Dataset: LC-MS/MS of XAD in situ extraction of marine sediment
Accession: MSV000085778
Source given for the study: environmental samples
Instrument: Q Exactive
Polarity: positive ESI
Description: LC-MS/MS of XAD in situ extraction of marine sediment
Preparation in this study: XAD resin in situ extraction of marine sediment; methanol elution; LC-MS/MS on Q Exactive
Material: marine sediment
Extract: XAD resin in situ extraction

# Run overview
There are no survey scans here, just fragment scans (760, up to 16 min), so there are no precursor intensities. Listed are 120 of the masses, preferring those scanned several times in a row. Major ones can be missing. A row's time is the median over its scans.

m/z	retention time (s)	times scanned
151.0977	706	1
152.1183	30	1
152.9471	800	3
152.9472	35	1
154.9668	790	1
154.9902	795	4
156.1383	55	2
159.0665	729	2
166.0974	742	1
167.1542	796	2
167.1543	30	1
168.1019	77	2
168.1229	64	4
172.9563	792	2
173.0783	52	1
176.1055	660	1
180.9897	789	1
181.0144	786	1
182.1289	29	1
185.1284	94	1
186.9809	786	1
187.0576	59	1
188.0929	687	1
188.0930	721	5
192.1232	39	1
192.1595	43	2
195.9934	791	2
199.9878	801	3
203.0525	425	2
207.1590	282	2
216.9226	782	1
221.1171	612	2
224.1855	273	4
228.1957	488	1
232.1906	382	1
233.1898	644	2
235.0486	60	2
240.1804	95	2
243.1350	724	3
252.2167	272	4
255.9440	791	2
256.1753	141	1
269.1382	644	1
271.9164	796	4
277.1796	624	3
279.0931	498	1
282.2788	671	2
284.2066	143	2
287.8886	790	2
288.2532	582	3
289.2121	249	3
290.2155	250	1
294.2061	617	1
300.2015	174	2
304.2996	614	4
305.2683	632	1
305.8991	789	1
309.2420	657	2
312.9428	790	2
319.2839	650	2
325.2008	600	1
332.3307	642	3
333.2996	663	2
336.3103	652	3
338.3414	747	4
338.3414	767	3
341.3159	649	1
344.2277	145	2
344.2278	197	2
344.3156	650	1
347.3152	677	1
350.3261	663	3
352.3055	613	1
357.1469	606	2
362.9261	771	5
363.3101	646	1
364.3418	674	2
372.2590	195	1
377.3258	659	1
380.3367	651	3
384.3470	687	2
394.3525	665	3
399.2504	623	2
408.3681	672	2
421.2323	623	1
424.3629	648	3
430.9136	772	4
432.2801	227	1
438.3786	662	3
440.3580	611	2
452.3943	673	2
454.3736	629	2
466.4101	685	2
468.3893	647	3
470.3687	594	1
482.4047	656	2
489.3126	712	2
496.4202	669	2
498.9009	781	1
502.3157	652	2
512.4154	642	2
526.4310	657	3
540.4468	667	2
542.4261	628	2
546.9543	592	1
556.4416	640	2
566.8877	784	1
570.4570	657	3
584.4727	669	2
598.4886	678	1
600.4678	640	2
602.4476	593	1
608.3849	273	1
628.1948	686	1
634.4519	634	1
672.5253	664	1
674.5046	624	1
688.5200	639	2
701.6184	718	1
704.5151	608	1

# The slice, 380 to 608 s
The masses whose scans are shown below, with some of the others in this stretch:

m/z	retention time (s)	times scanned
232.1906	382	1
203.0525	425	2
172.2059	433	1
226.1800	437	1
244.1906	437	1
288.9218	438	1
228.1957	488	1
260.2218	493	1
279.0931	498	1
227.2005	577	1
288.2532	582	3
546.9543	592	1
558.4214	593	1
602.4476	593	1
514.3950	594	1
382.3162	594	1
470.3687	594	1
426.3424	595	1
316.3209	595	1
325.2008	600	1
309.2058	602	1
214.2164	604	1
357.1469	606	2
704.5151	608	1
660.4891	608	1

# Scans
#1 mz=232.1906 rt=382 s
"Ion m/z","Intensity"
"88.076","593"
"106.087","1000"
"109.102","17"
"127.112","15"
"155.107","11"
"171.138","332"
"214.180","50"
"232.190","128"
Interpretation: Likely N,N-bis(2-hydroxyethyl)octanamide, CCCCCCCC(=O)N(CCO)CCO (C12H25NO3, [M+H]+). (p = 0.78). Class: Fatty Acyls.
Peak formulas, by exact mass:
  88.076 C4H10NO+
  106.087 C4H12NO2+ (piece *N(CCO)CCO)
  171.138 C10H19O2+
  214.180 C12H24NO2+
  232.190 C12H26NO3+ precursor
Possible structures for C12H25NO3 [M+H]+ (probability):
  N,N-bis(2-hydroxyethyl)octanamide, CCCCCCCC(=O)N(CCO)CCO (0.78)
  none of these (0.22)

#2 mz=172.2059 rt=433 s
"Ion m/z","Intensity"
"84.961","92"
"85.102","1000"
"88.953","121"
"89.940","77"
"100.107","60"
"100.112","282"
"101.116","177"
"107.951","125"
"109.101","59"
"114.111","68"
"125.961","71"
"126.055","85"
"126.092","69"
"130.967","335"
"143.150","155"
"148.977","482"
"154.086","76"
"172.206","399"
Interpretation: Tentative composition C11H26N+.

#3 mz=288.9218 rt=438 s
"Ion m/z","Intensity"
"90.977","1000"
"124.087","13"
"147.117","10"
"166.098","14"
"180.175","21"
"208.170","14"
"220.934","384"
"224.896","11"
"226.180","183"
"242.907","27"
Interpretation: Likely inorganic or metal-containing ion. This scan alone may not settle the call. (p = 0.78)

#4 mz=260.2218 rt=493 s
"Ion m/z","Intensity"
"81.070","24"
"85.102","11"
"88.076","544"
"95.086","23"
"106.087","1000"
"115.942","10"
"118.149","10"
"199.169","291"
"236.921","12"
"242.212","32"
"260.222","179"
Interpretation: Likely N,N-bis(2-hydroxyethyl)decanamide, CCCCCCCCCC(=O)N(CCO)CCO (C14H29NO3, [M+H]+). (p = 0.77). Class: Fatty Acyls.
Peak formulas, by exact mass:
  88.076 C4H10NO+
  106.087 C4H12NO2+ (piece *N(CCO)CCO)
  199.169 C12H23O2+
  260.222 C14H30NO3+ precursor
Possible structures for C14H29NO3 [M+H]+ (probability):
  N,N-bis(2-hydroxyethyl)decanamide, CCCCCCCCCC(=O)N(CCO)CCO (0.77)
  none of these (0.23)

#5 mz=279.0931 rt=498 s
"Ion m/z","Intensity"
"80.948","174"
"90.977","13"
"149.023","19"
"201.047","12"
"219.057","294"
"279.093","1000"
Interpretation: Ion formula C18H16OP+; adduct and structure open.

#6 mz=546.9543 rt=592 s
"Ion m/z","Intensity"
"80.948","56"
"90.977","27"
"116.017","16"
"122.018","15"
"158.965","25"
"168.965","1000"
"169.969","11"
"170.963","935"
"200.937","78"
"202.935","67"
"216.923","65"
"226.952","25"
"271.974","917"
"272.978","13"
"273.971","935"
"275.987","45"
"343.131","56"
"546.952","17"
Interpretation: Likely inorganic or metal-containing ion. (p = 0.80)

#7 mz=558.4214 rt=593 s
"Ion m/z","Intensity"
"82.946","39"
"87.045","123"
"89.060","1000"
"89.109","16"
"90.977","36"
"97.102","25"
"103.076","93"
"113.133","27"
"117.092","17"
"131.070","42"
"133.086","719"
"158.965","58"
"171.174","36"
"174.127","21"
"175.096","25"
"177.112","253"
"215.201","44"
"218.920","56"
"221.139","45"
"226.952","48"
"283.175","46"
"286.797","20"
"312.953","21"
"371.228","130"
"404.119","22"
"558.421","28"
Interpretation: [M+NH4]+ of C27H56O10; best candidate, uncertain: CCCCCCCCCOCCOCCOCCOCCOCCOCCOCCOCCOCCO. (p = 0.67). Class: Organooxygen compounds.
Peak formulas, by exact mass:
  87.045 C4H7O2+
  89.060 C4H9O2+
  103.076 C5H11O2+
  131.070 C6H11O3+
  133.086 C6H13O3+
  177.112 C8H17O4+
  215.201 C13H27O2+
  221.139 C10H21O5+
  283.175 C12H27O7+
  371.228 C16H35O9+
  558.421 C27H60NO10+ precursor
Possible structures for C27H56O10 [M+NH4]+ (probability):
  CCCCCCCCCOCCOCCOCCOCCOCCOCCOCCOCCOCCO (0.67)
  none of these (0.33)

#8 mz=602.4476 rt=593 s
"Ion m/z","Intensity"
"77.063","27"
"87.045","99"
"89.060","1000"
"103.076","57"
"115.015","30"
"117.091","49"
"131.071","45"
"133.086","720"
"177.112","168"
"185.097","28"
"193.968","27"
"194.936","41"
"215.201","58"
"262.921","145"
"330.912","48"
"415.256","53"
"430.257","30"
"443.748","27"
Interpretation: [M+NH4]+ of C29H60O11; best candidate, uncertain: CCCCCCCCCOCCOCCOCCOCCOCCOCCOCCOCCOCCOCCO. (p = 0.55). Class: Organooxygen compounds.
Peak formulas, by exact mass:
  87.045 C4H7O2+
  89.060 C4H9O2+
  103.076 C5H11O2+
  117.091 C6H13O2+
  131.071 C6H11O3+
  133.086 C6H13O3+
  177.112 C8H17O4+
  215.201 C13H27O2+
  415.256 C18H39O10+
Possible structures for C29H60O11 [M+NH4]+ (probability):
  CCCCCCCCCOCCOCCOCCOCCOCCOCCOCCOCCOCCOCCO (0.55)
  none of these (0.45)

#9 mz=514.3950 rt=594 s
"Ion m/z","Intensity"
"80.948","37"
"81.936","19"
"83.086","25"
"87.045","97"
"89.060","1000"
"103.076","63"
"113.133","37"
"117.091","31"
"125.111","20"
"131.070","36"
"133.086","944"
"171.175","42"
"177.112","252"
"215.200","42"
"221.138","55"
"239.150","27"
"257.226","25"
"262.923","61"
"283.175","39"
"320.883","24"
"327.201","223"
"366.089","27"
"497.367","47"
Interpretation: [M+NH4]+ of C25H52O9; best candidate, uncertain: CCCCCCCCCOCCOCCOCCOCCOCCOCCOCCOCCO. (p = 0.62). Class: Organooxygen compounds.
Peak formulas, by exact mass:
  87.045 C4H7O2+
  89.060 C4H9O2+
  103.076 C5H11O2+
  133.086 C6H13O3+
  171.175 C11H23O+
  177.112 C8H17O4+
  221.138 C10H21O5+
Possible structures for C25H52O9 [M+NH4]+ (probability):
  CCCCCCCCCOCCOCCOCCOCCOCCOCCOCCOCCO (0.62)
  none of these (0.38)

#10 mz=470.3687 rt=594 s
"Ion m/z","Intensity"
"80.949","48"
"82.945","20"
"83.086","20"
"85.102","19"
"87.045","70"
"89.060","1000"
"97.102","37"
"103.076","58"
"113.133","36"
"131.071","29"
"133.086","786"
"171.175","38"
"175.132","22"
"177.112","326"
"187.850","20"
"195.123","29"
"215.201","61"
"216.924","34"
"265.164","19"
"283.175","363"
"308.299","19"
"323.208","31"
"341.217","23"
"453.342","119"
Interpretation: [M+NH4]+ of C23H48O8; best candidate, uncertain: CCCCCCCCCOCCOCCOCCOCCOCCOCCOCCO. (p = 0.59). Class: Organooxygen compounds.
Peak formulas, by exact mass:
  87.045 C4H7O2+
  89.060 C4H9O2+
  103.076 C5H11O2+
  133.086 C6H13O3+
  177.112 C8H17O4+
  215.201 C13H27O2+
  283.175 C12H27O7+
  453.342 C23H49O8+
Possible structures for C23H48O8 [M+NH4]+ (probability):
  CCCCCCCCCOCCOCCOCCOCCOCCOCCOCCO (0.59)
  none of these (0.41)

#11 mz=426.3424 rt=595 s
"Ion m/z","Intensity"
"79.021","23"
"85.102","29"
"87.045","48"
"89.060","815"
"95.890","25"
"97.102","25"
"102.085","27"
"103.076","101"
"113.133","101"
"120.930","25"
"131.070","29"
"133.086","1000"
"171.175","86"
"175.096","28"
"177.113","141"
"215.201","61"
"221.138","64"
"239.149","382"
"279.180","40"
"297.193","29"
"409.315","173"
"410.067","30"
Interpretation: [M+NH4]+ of C21H44O7; best candidate, uncertain: CCCCCCCCCOCCOCCOCCOCCOCCOCCO. (p = 0.62). Class: Organooxygen compounds.
Peak formulas, by exact mass:
  87.045 C4H7O2+
  89.060 C4H9O2+
  103.076 C5H11O2+
  113.133 C8H17+
  133.086 C6H13O3+
  171.175 C11H23O+
  177.113 C8H17O4+
  215.201 C13H27O2+
  221.138 C10H21O5+
  239.149 C10H23O6+
Possible structures for C21H44O7 [M+NH4]+ (probability):
  CCCCCCCCCOCCOCCOCCOCCOCCOCCO (0.62)
  none of these (0.38)

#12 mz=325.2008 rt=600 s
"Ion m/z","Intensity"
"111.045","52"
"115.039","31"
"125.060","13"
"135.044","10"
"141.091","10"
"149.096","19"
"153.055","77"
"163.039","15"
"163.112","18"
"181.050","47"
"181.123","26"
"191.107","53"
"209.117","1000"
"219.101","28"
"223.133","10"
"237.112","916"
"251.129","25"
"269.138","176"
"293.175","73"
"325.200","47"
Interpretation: C18H29O5+; most likely C18H28O5 as [M+H]+. No structure assigned. (p = 0.84).
Peak formulas, by exact mass:
  111.045 C6H7O2+
  153.055 C8H9O3+
  181.050 C9H9O4+
  191.107 C12H15O2+
  209.117 C12H17O3+
  237.112 C13H17O4+
  269.138 C14H21O5+
  293.175 C17H25O4+
  325.200 C18H29O5+ precursor

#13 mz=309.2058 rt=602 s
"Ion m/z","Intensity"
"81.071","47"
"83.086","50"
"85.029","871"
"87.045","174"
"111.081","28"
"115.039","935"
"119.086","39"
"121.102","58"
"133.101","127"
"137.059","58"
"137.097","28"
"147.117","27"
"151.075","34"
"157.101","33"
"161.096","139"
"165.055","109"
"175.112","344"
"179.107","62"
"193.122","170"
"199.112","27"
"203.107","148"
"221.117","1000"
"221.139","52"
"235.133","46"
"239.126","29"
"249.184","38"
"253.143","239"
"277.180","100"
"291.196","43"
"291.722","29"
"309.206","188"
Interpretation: Ion formula C18H29O4+; adduct and structure open. (p = 0.97).
Peak formulas, by exact mass:
  81.071 C6H9+
  83.086 C6H11+
  85.029 C4H5O2+
  87.045 C4H7O2+
  115.039 C5H7O3+
  121.102 C9H13+
  133.101 C10H13+
  137.059 C8H9O2+
  161.096 C11H13O+
  165.055 C9H9O3+
  175.112 C12H15O+
  179.107 C11H15O2+
  193.122 C12H17O2+
  221.117 C13H17O3+
  277.180 C17H25O3+
  291.196 C18H27O3+
  309.206 C18H29O4+ precursor

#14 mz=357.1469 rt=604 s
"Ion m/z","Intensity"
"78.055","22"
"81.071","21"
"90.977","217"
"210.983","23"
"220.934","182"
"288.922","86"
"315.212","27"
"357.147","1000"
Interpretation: Small ions: 81.071 C6H9+, 78.055 C2H8NO2+. No confident formula. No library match.

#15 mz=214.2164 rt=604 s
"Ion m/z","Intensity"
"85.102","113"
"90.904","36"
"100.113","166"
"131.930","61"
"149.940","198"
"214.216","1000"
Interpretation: C13H28NO+; most likely C13H27NO as [M+H]+. No structure assigned.

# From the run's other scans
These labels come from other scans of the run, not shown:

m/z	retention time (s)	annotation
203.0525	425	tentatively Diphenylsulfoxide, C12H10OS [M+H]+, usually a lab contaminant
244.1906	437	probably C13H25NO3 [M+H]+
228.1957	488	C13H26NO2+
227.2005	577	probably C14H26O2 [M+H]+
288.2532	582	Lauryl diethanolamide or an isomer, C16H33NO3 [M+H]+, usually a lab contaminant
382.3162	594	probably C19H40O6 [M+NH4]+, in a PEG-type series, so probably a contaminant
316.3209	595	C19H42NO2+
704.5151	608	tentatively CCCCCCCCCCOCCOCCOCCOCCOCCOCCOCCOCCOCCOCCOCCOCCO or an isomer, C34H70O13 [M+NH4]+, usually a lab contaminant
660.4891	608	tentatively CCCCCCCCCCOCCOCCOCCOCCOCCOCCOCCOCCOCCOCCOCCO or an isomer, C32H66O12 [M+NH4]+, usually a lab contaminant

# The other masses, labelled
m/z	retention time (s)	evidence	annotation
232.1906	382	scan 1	likely N,N-bis(2-hydroxyethyl)octanamide, C12H25NO3 [M+H]+, usually a lab contaminant
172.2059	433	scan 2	tentatively C11H26N+
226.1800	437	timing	probably [M+H-H2O]+ of the molecule that gives 244.1906 (C13H25NO3)
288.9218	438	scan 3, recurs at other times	probably an inorganic or metal-containing ion (perhaps background, or a peak's tail)
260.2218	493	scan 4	likely N,N-bis(2-hydroxyethyl)decanamide, C14H29NO3 [M+H]+, usually a lab contaminant
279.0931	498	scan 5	probably C18H16OP+
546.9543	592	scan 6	probably an inorganic or metal-containing ion
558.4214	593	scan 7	tentatively CCCCCCCCCOCCOCCOCCOCCOCCOCCOCCOCCOCCO, C27H56O10 [M+NH4]+, usually a lab contaminant
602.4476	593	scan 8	tentatively CCCCCCCCCOCCOCCOCCOCCOCCOCCOCCOCCOCCOCCO, C29H60O11 [M+NH4]+, usually a lab contaminant
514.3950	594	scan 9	tentatively CCCCCCCCCOCCOCCOCCOCCOCCOCCOCCOCCO, C25H52O9 [M+NH4]+, usually a lab contaminant
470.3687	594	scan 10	tentatively CCCCCCCCCOCCOCCOCCOCCOCCOCCOCCO, C23H48O8 [M+NH4]+, usually a lab contaminant
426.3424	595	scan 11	tentatively CCCCCCCCCOCCOCCOCCOCCOCCOCCO, C21H44O7 [M+NH4]+, usually a lab contaminant
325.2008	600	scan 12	probably C18H28O5 [M+H]+
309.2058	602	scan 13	C18H29O4+
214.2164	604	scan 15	probably C13H27NO [M+H]+
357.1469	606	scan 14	unassigned

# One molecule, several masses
- At 437 s, 2 masses probably come from one molecule, C13H25NO3: 244.1906 [M+H]+ and 226.1800 [M+H-H2O]+.